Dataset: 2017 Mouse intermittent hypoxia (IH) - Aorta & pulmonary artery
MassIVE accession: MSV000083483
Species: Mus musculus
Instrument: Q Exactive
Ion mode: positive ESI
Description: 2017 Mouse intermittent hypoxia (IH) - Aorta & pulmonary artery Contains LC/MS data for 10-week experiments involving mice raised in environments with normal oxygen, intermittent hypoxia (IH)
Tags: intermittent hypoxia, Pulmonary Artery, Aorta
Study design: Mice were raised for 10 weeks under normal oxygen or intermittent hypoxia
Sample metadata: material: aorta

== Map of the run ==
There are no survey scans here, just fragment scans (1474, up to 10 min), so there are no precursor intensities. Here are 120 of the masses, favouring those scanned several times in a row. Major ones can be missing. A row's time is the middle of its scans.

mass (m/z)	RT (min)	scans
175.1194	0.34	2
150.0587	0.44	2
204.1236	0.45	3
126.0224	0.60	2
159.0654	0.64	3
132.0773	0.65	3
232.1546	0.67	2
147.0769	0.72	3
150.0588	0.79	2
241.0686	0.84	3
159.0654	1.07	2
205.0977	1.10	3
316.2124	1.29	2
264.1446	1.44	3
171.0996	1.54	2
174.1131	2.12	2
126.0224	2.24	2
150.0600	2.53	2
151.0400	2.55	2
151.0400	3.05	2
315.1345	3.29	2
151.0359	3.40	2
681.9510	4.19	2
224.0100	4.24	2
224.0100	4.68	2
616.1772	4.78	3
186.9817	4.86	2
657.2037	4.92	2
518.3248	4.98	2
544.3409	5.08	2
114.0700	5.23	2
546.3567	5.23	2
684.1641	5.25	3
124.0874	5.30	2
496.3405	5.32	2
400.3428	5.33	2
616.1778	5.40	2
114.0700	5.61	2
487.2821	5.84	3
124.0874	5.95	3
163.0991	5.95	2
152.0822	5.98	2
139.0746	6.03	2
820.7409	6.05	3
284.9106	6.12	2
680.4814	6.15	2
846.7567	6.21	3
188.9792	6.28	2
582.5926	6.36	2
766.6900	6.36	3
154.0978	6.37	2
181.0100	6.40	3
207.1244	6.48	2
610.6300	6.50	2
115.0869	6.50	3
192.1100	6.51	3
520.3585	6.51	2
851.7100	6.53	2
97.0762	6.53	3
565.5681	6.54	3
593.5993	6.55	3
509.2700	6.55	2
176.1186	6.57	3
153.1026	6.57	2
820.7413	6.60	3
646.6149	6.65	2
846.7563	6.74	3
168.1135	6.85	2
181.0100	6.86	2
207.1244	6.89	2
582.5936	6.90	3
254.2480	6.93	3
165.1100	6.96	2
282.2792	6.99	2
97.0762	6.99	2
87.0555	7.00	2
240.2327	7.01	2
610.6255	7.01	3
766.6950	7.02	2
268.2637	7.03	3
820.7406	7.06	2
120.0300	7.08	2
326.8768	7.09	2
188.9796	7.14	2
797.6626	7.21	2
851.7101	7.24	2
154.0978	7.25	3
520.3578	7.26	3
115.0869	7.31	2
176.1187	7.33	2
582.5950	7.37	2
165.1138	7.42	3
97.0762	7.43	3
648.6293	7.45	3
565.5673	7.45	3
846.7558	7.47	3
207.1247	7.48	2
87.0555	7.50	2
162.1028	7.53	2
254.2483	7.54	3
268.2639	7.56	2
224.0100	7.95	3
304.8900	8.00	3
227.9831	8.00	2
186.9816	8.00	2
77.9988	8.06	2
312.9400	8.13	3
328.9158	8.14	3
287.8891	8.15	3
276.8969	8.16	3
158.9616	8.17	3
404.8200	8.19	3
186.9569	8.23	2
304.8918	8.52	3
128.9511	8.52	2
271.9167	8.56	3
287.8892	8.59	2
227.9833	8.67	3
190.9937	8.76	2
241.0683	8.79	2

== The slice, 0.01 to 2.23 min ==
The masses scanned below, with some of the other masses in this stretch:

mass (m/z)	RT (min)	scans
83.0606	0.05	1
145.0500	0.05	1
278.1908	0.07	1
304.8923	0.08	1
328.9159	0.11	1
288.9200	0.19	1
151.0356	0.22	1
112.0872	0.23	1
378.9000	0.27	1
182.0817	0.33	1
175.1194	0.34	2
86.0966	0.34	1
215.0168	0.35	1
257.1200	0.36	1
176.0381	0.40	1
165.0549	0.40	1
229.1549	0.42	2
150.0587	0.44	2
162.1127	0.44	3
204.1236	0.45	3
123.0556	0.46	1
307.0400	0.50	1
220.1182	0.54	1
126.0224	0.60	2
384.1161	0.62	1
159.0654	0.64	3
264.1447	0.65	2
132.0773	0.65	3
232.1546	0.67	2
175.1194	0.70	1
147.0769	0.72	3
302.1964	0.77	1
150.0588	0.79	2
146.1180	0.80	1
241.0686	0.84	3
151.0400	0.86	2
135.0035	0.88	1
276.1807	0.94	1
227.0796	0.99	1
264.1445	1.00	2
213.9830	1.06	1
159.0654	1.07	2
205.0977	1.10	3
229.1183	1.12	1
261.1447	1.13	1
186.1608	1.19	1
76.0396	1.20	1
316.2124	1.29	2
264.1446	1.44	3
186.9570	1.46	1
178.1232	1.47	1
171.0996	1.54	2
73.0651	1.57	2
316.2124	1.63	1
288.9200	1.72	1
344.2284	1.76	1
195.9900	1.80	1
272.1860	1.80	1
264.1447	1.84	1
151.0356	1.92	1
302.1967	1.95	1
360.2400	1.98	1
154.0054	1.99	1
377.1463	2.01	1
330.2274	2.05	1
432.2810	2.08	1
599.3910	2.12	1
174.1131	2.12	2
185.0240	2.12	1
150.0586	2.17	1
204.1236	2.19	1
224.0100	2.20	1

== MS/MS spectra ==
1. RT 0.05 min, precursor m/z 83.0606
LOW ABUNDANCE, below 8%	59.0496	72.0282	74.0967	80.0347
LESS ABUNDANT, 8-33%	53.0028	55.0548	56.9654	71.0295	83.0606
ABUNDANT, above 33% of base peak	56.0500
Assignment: C4H7N2+; most likely C4H6N2 as [M+H]+. No structure assigned. Estimated probability 0.97.
Ranked candidates for C4H6N2 [M+H]+: 35% Fomepizole, Cc1cn[nH]c1 | 6% 4-methylimidazole, Cc1cnc[nH]1 | 59% other

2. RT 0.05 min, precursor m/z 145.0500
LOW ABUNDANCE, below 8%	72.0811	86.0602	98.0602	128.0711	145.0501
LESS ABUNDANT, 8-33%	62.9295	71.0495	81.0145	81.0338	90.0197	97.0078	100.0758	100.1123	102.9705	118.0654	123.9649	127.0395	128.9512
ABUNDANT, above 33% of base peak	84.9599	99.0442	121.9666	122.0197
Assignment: Losses from the precursor: H2O to 127.0395, CH2O2 to 99.0442, C2H2O3 to 71.0495. Ion formula probably C6H9O4+. Some main peaks are unassigned, so the spectrum may be mixed.

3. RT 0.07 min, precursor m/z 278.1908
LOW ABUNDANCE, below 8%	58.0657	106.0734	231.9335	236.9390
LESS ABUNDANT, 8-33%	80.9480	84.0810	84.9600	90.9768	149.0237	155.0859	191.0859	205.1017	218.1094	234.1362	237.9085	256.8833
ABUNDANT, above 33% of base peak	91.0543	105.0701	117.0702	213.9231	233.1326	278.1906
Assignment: Composition C20H24N+; not identified further. Estimated probability 1.00.

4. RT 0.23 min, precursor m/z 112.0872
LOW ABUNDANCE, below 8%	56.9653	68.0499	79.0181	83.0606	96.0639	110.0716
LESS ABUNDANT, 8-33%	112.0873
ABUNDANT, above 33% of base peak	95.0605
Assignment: Histamine, NCCc1c[nH]cn1; C5H9N3, [M+H]+. No standard was run. Estimated probability 0.96.
Ranked candidates for C5H9N3 [M+H]+: 96% Histamine, NCCc1c[nH]cn1 | 4% other

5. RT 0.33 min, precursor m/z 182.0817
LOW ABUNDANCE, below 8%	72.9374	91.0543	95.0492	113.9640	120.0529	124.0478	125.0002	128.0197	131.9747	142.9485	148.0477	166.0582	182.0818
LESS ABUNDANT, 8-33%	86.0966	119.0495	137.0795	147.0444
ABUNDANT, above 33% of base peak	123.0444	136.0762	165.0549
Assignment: Putatively Tyrosine (C9H11NO3, [M+H]+): NC(Cc1ccc(O)cc1)C(=O)O

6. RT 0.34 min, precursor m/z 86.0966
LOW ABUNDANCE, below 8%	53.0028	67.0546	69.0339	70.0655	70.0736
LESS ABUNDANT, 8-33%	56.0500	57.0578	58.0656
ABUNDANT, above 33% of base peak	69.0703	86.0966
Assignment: Composition C5H12N+; not identified further. Estimated probability 1.00.

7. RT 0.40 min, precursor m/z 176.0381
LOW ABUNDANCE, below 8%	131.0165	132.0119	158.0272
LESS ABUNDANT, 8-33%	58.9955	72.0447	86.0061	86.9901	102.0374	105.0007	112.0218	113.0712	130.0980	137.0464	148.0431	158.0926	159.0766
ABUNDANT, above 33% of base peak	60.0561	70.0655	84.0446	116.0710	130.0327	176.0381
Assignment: Composition C6H10NO3S+; not identified further. Estimated probability 0.99.

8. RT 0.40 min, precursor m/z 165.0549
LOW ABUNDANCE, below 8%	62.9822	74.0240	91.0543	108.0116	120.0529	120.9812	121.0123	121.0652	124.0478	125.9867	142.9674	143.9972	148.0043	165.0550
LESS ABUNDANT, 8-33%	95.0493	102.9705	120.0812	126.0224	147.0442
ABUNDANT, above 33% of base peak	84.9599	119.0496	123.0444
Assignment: Elutes with scan 5, and the two masses fit one molecule, C9H11NO3, as [M+H]+ there and [M+H-NH3]+ here. That would make the ion C9H9O3+.

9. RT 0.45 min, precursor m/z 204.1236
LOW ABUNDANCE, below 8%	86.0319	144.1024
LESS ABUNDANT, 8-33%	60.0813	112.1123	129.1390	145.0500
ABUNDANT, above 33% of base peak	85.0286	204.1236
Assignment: [M]+, C9H18NO4, CC(=O)OC(CC(=O)O)C[N+](C)(C)C, Acetylcarnitine [level 2] Shorthand CAR 2:0.

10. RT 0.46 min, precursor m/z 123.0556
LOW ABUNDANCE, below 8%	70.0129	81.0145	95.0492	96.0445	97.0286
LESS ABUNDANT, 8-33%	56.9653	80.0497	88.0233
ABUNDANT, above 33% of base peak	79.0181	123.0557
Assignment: C6H7N2O+; most likely C6H6N2O as [M+H]+. No structure assigned. Estimated probability 0.97.
Ranked candidates for C6H6N2O [M+H]+: 42% Nicotinamide, NC(=O)c1cccnc1 | 58% other

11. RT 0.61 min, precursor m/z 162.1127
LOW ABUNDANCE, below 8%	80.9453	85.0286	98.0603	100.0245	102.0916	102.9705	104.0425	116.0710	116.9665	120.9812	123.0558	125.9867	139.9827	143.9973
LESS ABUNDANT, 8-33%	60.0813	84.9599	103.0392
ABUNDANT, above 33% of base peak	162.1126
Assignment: Composition C7H16NO3+; not identified further. Estimated probability 1.00. Class: Organonitrogen compounds.

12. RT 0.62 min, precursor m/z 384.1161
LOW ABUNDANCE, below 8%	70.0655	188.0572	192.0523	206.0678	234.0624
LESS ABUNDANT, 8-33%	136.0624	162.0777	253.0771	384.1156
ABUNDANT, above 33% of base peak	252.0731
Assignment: S-N6-succinyladenosine, C14H17N5O8, [M+H]+, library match (level 2). SMILES O=C(O)CC(Nc1ncnc2c1ncn2C1OC(CO)C(O)C1O)C(=O)O

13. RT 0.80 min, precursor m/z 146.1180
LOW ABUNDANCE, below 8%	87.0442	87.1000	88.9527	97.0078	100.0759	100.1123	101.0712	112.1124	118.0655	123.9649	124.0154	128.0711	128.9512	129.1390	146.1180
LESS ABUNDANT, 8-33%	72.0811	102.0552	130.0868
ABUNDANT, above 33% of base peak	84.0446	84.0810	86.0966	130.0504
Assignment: Composition C7H16NO2+; not identified further. Estimated probability 1.00.

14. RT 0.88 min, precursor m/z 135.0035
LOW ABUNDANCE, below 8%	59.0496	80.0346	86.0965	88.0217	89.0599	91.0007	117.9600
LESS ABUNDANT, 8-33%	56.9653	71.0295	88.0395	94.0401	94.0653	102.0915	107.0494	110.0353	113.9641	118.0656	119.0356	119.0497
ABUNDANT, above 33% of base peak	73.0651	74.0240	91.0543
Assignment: No formula scored well. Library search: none.

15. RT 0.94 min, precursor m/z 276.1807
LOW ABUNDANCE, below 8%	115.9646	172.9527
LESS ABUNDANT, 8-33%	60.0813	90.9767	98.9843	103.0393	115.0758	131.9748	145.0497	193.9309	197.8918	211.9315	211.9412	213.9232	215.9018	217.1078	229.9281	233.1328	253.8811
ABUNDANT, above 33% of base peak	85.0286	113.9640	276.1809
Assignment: [M+H]+ of CAR 6:0;O, C13H25NO5 (rule-based lipid annotation).

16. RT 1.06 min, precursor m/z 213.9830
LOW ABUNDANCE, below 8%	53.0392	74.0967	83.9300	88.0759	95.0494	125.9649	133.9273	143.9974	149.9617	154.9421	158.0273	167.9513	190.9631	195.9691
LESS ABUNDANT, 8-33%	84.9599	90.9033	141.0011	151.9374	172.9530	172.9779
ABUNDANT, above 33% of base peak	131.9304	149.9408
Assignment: Reads as inorganic or metal-containing ion. Estimated probability 0.80.

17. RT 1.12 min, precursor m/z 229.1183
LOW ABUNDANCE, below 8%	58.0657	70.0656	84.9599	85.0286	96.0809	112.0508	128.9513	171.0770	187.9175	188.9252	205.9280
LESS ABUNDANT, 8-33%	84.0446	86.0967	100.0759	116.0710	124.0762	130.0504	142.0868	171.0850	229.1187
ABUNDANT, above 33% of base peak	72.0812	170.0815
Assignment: Composition C10H17N2O4+; not identified further. Estimated probability 0.99.
Ranked candidates for C10H16N2O4 [M+H]+: 11% CC(=O)C=C(C)NC(CCC(N)=O)C(=O)O (in silico) | 89% other

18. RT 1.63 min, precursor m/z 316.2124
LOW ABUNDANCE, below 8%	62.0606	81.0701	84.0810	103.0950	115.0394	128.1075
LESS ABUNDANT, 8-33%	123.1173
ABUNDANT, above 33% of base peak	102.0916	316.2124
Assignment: C16H30NO5+; most likely C16H29NO5 as [M+H]+. No structure assigned. Estimated probability 0.92.
Ranked candidates for C16H29NO5 [M+H]+: 11% COC(=O)CCC(=O)OCCN1C(C)(C)CC(O)CC1(C)C | 3% CC1(C)CC(OC(=O)CCCC(=O)O)CC(C)(C)N1CCO (in silico) | 3% COC(=O)CCC(=O)OC1CC(C)(C)N(CCO)C(C)(C)C1 (in silico) | 83% other

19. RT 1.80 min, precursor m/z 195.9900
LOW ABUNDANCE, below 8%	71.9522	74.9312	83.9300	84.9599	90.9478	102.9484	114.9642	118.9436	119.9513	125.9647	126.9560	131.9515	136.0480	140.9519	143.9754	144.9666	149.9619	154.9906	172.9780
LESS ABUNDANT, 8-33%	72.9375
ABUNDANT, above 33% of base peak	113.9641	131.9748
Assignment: Reads as inorganic or metal-containing ion. Estimated probability 0.80.

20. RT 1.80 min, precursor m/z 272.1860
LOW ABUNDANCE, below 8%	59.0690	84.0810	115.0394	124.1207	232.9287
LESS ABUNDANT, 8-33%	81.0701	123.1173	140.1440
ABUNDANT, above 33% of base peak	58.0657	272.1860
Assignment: C14H26NO4+; most likely C14H25NO4 as [M+H]+. No structure assigned. Estimated probability 0.97.
Ranked candidates for C14H25NO4 [M+H]+: 25% COC(=O)CCC(=O)OC1CC(C)(C)NC(C)(C)C1 | 23% CC1(C)CC(OC(=O)CCCC(=O)O)CC(C)(C)N1 | 4% CC(CC(=O)OC1CC(C)(C)NC(C)(C)C1)C(=O)O | 48% other

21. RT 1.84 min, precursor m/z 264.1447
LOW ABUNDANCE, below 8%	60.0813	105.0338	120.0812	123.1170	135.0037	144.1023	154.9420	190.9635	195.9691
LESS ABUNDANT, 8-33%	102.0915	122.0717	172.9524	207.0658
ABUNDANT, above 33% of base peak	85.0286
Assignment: Lipid: CAR 4:0;O2 (C11H21NO6, [M+H]+).

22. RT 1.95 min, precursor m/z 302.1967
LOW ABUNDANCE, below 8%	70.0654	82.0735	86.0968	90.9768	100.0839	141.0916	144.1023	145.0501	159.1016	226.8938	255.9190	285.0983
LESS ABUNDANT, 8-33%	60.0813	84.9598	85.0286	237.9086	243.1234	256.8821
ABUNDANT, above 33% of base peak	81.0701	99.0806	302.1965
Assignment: C15H28NO5+; most likely C15H27NO5 as [M+H]+. No structure assigned. Estimated probability 0.91.
Ranked candidates for C15H27NO5 [M+H]+: 12% CC1CCCC(CC(=O)OC(CC(=O)[O-])C[N+](C)(C)C)O1 (in silico) | 3% CCC1CCC(CC(=O)OC(CC(=O)[O-])C[N+](C)(C)C)O1 (in silico) | 85% other

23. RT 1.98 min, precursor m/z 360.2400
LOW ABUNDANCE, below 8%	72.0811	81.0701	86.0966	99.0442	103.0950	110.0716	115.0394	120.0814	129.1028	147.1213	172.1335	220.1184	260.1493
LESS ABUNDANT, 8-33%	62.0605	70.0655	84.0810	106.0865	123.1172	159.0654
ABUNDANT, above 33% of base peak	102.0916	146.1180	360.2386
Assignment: C18H34NO6+; most likely C18H33NO6 as [M+H]+. No structure assigned. Estimated probability 0.97.
Ranked candidates for C18H33NO6 [M+H]+: 4% COC(=O)CCC(=O)OC1CC(C)(C)N(OCC(C)(C)O)C(C)(C)C1 | 3% CC(C)(O)CON1C(C)(C)CC(OC(=O)CCCC(=O)O)CC1(C)C | 3% CC1(C)CC(O)CC(C)(C)N1CCOCCOC(=O)CCCC(=O)O (in silico) | 90% other

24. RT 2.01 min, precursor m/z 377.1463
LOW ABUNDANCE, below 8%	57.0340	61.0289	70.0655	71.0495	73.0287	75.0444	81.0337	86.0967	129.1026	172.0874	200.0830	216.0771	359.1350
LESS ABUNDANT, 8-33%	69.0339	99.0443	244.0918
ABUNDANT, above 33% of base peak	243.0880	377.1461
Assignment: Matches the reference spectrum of Riboflavin. Formula C17H20N4O6, ion [M+H]+, structure C(O)(C(O)CO)C(O)Cn1c2nc(=O)[nH]c(=O)c-2nc2cc(C)c(C)cc21.

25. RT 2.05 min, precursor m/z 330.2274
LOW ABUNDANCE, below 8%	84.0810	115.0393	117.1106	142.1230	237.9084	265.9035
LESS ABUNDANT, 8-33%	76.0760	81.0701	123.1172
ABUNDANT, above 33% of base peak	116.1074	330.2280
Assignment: C17H32NO5+; most likely C17H31NO5 as [M+H]+. No structure assigned. Estimated probability 0.96. Class: Fatty Acyls.
Ranked candidates for C17H31NO5 [M+H]+: 9% COCCN1C(C)(C)CC(OC(=O)CCCC(=O)O)CC1(C)C (in silico) | 6% COCCN1C(C)(C)CC(OC(=O)CCC(=O)OC)CC1(C)C (in silico) | 85% other

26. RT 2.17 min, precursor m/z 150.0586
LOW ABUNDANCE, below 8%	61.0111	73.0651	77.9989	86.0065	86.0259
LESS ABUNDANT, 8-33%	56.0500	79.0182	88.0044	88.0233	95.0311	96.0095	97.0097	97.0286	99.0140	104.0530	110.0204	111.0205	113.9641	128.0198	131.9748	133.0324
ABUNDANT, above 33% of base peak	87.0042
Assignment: Losses from the precursor: CH2O2 to 104.0530. Ion formula probably C5H12NO2S+. Some main peaks are unassigned, so the spectrum may be mixed.

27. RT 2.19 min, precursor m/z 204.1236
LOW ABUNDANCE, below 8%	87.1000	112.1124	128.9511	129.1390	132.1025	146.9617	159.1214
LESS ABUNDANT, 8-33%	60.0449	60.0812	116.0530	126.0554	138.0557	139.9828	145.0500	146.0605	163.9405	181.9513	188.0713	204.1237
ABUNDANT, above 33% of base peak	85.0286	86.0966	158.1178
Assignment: Composition C9H18NO4+; not identified further. Estimated probability 1.00. Class: Carboxylic acids and derivatives.

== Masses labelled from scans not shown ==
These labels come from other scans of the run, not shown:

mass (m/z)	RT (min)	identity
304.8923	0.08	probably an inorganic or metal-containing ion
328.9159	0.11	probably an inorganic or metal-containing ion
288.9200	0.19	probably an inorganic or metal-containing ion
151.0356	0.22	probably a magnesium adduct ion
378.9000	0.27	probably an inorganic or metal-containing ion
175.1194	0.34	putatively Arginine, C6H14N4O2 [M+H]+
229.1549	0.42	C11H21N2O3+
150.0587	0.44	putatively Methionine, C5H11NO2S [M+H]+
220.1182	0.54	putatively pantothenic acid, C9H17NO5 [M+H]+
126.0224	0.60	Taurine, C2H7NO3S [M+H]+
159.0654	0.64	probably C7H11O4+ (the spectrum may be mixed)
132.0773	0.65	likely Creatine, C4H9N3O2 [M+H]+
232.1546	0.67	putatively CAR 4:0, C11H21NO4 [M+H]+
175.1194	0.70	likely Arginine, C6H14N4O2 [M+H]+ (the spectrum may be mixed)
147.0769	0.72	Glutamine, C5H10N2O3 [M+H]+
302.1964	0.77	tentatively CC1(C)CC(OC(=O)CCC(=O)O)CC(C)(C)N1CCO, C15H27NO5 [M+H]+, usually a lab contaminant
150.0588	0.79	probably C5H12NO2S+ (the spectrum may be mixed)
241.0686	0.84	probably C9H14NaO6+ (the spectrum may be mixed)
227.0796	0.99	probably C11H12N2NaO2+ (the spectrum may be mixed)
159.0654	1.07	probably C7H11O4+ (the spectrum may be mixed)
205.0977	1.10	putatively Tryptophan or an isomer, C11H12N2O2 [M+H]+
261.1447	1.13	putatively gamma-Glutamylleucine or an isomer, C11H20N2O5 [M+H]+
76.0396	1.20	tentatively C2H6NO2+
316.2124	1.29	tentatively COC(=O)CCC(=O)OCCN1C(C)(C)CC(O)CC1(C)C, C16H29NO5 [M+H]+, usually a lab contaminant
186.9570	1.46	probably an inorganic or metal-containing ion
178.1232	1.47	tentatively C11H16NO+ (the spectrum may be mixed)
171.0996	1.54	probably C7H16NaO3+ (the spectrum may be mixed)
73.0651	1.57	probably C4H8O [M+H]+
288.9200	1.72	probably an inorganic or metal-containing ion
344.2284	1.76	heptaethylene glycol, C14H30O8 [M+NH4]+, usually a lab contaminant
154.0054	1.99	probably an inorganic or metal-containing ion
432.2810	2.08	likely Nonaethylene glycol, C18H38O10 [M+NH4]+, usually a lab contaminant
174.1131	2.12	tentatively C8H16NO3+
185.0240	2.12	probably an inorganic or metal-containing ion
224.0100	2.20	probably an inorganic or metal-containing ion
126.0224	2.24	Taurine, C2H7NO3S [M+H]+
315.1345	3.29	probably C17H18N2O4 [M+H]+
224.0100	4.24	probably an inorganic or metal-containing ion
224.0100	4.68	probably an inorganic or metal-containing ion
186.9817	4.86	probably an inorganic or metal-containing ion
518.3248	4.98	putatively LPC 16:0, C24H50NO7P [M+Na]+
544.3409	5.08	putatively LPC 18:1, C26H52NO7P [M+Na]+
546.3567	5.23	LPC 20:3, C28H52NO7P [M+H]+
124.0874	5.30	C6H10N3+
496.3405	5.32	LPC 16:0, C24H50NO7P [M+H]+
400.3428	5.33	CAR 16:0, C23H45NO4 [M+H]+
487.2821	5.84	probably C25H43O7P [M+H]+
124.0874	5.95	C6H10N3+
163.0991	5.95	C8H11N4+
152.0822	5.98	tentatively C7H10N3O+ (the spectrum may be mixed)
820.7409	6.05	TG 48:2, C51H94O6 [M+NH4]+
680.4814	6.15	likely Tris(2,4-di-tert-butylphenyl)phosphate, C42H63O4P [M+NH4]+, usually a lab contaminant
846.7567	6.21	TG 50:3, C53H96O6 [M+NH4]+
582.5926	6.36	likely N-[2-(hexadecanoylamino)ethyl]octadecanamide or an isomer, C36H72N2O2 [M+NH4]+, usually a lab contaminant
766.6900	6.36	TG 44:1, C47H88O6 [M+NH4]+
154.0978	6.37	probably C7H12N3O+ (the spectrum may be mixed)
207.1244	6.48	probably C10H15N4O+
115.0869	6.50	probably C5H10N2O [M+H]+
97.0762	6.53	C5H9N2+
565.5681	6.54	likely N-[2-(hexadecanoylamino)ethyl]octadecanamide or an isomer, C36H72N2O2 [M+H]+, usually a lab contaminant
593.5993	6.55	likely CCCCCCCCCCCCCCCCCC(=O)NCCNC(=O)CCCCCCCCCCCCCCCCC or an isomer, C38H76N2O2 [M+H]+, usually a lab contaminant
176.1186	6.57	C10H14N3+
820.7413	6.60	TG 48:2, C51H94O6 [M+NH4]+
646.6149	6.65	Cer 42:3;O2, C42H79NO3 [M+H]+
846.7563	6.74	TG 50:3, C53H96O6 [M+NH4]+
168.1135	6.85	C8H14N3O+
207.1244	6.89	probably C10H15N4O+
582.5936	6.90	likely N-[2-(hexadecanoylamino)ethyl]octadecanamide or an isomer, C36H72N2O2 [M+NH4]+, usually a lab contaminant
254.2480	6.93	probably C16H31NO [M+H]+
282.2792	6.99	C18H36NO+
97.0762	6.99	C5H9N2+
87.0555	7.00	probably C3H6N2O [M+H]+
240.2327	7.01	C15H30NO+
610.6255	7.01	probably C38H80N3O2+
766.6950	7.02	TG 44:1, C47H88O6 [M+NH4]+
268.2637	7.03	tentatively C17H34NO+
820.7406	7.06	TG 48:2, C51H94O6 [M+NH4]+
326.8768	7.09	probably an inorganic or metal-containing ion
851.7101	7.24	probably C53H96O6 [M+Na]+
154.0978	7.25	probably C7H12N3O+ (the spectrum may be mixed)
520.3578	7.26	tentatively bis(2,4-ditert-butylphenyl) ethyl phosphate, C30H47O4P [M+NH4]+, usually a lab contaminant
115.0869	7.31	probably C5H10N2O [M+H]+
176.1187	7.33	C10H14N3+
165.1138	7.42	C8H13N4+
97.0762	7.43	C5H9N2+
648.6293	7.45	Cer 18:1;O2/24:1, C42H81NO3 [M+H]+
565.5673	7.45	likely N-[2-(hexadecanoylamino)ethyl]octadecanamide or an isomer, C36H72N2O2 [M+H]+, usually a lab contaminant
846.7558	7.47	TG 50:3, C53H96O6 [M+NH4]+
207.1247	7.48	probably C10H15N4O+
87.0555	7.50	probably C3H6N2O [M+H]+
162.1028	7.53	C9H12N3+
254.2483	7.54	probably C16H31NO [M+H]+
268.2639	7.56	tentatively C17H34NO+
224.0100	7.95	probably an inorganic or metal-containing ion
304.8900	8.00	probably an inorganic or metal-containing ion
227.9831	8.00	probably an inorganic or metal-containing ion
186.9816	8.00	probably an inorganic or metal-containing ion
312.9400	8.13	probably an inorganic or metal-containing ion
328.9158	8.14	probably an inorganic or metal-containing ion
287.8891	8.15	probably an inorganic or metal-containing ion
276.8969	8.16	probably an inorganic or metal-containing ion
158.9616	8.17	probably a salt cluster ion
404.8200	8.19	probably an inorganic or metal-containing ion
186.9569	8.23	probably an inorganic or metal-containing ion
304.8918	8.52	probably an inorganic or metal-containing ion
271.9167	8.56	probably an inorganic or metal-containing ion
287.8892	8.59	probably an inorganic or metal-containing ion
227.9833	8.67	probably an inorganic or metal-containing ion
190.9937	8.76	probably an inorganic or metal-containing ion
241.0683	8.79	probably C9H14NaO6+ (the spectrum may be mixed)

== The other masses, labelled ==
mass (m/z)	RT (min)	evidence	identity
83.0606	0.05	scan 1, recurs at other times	probably C4H6N2 [M+H]+ (perhaps background, or a peak's tail)
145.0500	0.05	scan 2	tentatively C6H9O4+ (the spectrum may be mixed)
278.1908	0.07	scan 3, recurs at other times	C20H24N+ (perhaps background, or a peak's tail)
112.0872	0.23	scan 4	Histamine, C5H9N3 [M+H]+
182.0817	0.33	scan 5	putatively Tyrosine, C9H11NO3 [M+H]+
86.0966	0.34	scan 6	C5H12N+
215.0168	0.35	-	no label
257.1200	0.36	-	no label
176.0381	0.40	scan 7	C6H10NO3S+
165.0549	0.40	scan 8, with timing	probably [M+H-NH3]+ of the molecule that gives 182.0817 (putatively Tyrosine)
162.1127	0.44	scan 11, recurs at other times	C7H16NO3+ (perhaps background, or a peak's tail)
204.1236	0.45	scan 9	putatively Acetylcarnitine, C9H18NO4 [M]+
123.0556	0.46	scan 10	probably C6H6N2O [M+H]+
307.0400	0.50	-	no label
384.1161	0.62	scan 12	putatively S-N6-succinyladenosine, C14H17N5O8 [M+H]+
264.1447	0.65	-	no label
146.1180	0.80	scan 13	C7H16NO2+
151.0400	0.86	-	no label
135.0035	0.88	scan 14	no label
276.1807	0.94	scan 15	CAR 6:0;O, C13H25NO5 [M+H]+
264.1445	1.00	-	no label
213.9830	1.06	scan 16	probably an inorganic or metal-containing ion
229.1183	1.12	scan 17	C10H17N2O4+
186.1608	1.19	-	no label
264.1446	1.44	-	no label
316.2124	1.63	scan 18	probably C16H29NO5 [M+H]+
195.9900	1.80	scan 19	probably an inorganic or metal-containing ion
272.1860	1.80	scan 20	probably C14H25NO4 [M+H]+
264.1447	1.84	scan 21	CAR 4:0;O2, C11H21NO6 [M+H]+
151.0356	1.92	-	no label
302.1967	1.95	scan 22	probably C15H27NO5 [M+H]+
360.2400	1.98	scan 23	probably C18H33NO6 [M+H]+
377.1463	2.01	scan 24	putatively Riboflavin, C17H20N4O6 [M+H]+
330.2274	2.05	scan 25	probably C17H31NO5 [M+H]+
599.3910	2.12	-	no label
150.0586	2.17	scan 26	tentatively C5H12NO2S+ (the spectrum may be mixed)
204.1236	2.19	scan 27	C9H18NO4+
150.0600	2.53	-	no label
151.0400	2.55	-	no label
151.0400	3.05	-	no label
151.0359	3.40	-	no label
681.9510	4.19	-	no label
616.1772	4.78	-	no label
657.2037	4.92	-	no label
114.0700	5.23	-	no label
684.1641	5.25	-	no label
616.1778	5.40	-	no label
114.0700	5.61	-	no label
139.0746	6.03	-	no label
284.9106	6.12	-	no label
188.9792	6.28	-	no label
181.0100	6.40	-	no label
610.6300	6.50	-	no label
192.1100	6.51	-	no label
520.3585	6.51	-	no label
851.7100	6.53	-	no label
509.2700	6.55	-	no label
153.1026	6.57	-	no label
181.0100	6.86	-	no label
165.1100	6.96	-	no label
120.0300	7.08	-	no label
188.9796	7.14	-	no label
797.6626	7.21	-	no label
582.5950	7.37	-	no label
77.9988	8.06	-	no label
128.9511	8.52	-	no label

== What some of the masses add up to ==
- At 0.33 min, 2 masses probably come from one molecule, putatively Tyrosine (C9H11NO3): 182.0817 [M+H]+ and 165.0549 [M+H-NH3]+.